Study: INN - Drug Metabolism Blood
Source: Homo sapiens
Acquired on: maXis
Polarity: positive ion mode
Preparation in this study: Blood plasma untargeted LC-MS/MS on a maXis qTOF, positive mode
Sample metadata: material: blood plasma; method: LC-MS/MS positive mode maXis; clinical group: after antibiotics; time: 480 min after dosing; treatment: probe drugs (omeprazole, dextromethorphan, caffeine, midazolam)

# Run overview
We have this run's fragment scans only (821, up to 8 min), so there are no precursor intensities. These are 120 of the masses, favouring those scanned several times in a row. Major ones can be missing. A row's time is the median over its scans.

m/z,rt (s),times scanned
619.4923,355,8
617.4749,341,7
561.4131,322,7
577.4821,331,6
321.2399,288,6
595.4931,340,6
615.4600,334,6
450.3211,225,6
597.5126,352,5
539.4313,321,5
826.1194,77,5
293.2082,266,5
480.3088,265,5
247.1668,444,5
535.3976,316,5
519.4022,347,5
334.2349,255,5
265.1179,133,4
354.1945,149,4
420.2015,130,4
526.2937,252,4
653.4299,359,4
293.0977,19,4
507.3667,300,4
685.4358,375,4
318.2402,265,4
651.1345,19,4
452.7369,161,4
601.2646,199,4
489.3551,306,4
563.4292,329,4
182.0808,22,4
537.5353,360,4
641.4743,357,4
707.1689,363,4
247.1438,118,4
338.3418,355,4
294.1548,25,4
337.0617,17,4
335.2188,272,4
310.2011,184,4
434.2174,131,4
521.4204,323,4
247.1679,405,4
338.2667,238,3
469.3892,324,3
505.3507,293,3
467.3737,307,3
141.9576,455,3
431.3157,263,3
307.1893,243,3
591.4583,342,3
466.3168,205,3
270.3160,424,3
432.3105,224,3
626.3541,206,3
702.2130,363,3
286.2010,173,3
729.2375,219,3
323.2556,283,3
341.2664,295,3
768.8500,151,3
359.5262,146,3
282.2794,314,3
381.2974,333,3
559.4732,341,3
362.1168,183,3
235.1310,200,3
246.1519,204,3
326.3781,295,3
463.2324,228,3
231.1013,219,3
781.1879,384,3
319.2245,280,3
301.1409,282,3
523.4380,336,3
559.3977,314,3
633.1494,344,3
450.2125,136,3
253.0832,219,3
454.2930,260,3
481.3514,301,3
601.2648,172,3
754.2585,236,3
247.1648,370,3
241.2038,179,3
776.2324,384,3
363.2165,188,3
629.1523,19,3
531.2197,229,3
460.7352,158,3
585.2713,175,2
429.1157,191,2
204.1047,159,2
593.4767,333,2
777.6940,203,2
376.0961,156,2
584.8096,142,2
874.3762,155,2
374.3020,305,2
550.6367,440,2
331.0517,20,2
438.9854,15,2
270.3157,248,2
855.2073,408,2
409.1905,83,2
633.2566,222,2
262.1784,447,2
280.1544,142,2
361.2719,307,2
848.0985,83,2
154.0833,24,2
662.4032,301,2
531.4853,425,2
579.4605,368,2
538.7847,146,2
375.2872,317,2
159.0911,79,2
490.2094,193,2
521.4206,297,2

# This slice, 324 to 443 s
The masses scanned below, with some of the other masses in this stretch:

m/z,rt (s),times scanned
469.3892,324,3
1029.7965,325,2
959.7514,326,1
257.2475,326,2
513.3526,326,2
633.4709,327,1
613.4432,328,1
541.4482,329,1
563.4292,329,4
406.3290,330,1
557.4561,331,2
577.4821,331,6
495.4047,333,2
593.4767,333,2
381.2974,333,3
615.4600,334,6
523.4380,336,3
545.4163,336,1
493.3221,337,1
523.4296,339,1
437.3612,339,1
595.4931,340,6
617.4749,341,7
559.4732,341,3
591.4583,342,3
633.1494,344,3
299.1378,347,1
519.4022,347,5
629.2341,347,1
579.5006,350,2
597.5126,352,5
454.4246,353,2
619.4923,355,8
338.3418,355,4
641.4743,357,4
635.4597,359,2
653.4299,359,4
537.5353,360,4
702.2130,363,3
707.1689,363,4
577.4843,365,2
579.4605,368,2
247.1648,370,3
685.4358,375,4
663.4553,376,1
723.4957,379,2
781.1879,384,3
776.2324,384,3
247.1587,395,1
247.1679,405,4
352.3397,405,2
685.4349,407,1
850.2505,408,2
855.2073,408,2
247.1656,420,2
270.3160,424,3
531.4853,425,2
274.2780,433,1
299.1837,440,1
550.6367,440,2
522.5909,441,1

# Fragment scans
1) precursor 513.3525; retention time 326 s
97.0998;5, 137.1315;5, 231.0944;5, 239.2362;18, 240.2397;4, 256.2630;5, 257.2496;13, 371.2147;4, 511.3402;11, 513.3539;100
Tentative composition C30H50NaO5+. This ion alone may not settle the call.

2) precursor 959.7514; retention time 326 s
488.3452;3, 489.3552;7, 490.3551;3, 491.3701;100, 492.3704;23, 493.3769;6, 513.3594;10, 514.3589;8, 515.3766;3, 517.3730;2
Tentative composition C56H104NaO10+.
Peak formulas, by exact mass:
  513.3594 C25H53O10+

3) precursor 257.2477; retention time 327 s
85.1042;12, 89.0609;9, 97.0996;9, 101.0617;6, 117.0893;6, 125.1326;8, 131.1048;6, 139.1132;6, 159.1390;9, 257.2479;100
Ion formula C16H33O2+; adduct and structure open.

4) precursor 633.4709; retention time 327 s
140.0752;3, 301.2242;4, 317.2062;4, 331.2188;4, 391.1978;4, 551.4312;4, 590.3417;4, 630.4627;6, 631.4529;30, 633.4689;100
Tentative composition C36H66NaO7+. This scan alone may not settle the call.

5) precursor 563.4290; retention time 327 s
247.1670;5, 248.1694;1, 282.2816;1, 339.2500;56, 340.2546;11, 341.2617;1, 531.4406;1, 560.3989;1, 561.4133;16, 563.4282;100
C32H60NaO6+; most likely C32H60O6 as [M+Na]+. No structure assigned.
Peak formulas, by exact mass:
  563.4282 precursor
  339.2500 C18H36NaO4+
  247.1670 C14H24NaO2+

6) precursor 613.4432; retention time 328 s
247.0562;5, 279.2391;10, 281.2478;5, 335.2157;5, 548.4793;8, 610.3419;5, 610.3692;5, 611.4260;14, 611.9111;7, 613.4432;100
Tentative composition C38H61O6+. This scan alone may not settle the call.

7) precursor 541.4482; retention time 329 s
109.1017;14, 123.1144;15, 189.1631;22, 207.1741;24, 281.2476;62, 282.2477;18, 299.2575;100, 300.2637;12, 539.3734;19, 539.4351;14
Appears at about the same time as scan 5, and together they fit one molecule, C32H60O6, as [M+Na]+ there and [M+H]+ here. So this ion is probably C32H61O6+.
Peak formulas, by exact mass:
  299.2575 C18H35O3+
  281.2476 C18H33O2+
  207.1741 C14H23O+
  189.1631 C14H21+
  109.1017 C8H13+

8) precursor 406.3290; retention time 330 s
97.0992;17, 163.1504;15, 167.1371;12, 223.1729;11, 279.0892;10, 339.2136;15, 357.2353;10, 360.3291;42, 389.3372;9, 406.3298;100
Tentative composition C23H45NNaO3+. This ion alone may not settle the call.

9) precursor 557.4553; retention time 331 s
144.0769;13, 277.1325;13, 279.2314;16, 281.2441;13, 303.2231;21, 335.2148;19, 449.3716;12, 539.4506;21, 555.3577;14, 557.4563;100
Ion formula C36H61O4+; adduct and structure open. This scan alone may not settle the call.

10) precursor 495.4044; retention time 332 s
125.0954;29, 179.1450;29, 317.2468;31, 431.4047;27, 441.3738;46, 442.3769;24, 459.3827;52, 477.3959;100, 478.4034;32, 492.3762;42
Tentative composition C30H55O5+.

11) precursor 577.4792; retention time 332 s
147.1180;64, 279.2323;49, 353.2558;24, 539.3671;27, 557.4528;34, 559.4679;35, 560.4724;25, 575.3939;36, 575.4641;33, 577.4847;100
Mass differences fit H2O to 559.4679.

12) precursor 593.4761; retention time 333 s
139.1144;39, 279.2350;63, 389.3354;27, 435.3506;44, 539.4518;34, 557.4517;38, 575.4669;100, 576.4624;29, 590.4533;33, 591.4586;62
Tentative composition C36H65O6+.

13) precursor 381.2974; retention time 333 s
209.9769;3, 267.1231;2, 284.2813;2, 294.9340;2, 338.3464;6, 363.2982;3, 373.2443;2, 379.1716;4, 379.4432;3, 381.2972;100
Ion formula C21H42NaO4+; adduct and structure open. This ion alone may not settle the call.

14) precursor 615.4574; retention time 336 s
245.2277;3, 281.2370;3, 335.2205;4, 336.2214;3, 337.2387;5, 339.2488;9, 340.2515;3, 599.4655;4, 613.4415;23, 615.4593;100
Tentative composition C36H64NaO6+. This scan alone may not settle the call.

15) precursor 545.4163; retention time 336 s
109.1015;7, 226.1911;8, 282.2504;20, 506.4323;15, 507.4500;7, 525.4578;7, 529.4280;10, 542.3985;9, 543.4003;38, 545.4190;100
Small ions: 109.1015 C8H13+.

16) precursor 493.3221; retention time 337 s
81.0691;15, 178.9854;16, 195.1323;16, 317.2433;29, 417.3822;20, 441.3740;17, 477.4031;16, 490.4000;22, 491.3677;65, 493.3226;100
Small ions: 81.0691 C6H9+.

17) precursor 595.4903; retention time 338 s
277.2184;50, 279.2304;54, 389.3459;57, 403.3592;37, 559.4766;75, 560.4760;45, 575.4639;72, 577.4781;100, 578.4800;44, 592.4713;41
Tentative composition C36H67O6+. This scan alone may not settle the call.

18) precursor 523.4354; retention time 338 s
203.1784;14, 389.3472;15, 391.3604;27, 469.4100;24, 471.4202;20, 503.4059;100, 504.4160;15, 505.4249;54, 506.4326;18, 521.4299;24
Tentative composition C32H59O5+.

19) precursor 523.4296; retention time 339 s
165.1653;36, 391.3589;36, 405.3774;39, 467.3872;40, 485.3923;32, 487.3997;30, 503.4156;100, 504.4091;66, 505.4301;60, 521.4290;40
Unassigned.

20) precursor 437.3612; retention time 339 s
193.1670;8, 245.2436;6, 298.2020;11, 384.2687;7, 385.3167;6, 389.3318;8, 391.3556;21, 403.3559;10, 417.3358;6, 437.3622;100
Tentative composition C27H49O4+. This scan alone may not settle the call.

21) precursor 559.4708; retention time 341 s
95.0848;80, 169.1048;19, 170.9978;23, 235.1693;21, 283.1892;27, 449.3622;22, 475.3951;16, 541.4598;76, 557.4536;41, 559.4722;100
Tentative composition C36H63O4+.

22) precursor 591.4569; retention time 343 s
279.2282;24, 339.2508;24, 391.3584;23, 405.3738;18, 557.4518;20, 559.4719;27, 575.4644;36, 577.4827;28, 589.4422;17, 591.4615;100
Not annotated.

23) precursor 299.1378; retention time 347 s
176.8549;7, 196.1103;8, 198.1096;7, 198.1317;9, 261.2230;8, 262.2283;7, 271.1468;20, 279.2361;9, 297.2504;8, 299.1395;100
Tentative composition C17H19N2O3+. This scan alone may not settle the call.

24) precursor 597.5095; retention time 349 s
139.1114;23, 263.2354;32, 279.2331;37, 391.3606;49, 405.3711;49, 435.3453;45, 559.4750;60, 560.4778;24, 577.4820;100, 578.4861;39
Tentative composition C36H69O6+. This scan alone may not settle the call.

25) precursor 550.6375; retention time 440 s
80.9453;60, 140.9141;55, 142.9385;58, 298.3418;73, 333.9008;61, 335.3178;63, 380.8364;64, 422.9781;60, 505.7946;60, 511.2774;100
Likely inorganic or metal-containing ion.

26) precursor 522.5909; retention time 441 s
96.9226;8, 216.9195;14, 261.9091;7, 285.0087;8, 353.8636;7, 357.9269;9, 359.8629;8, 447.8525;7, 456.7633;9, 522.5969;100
Likely inorganic or metal-containing ion.

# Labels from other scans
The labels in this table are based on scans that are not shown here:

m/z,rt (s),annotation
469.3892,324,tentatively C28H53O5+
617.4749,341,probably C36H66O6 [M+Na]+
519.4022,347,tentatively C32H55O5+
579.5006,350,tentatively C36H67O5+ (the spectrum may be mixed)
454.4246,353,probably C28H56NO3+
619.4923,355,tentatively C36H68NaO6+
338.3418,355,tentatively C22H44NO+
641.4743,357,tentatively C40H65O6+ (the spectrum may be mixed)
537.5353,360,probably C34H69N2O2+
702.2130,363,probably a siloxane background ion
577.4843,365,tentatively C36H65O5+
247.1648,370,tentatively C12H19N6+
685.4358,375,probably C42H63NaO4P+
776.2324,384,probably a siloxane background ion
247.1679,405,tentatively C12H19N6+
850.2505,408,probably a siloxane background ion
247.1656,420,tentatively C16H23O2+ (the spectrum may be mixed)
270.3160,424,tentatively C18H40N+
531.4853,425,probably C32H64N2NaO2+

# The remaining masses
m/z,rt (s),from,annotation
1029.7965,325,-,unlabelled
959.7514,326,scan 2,tentatively C56H104NaO10+
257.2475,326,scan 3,probably C16H33O2+
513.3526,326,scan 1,tentatively C30H50NaO5+
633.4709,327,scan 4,tentatively C36H66NaO7+
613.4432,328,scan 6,tentatively C38H61O6+
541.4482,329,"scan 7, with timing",probably [M+H]+ of the molecule that gives 563.4292 (C32H60O6)
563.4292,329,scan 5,probably C32H60O6 [M+Na]+
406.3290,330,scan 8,tentatively C23H45NNaO3+
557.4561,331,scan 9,probably C36H61O4+
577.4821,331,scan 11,unlabelled
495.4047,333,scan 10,tentatively C30H55O5+
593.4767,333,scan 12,tentatively C36H65O6+
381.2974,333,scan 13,probably C21H42NaO4+
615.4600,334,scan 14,tentatively C36H64NaO6+
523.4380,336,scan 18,tentatively C32H59O5+
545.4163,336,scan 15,unlabelled
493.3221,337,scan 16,unlabelled
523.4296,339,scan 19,unlabelled
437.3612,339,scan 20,tentatively C27H49O4+
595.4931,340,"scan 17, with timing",probably [M+H]+ of the molecule that gives 617.4749 (C36H66O6)
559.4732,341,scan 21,tentatively C36H63O4+
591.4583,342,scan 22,unlabelled
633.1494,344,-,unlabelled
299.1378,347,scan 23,tentatively C17H19N2O3+
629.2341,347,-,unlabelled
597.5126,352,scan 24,tentatively C36H69O6+
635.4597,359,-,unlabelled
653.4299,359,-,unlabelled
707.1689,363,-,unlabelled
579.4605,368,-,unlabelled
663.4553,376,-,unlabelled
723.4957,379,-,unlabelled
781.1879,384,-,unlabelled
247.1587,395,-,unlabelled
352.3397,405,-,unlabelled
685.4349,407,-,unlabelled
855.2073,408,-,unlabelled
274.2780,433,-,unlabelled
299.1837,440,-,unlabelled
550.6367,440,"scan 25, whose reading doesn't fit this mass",unlabelled
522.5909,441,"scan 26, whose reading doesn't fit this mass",unlabelled

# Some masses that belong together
- At 329 s, 2 masses probably come from one molecule, C32H60O6: 563.4292 [M+Na]+ and 541.4482 [M+H]+.
- At 341 s, 2 masses probably come from one molecule, C36H66O6: 617.4749 [M+Na]+ and 595.4931 [M+H]+.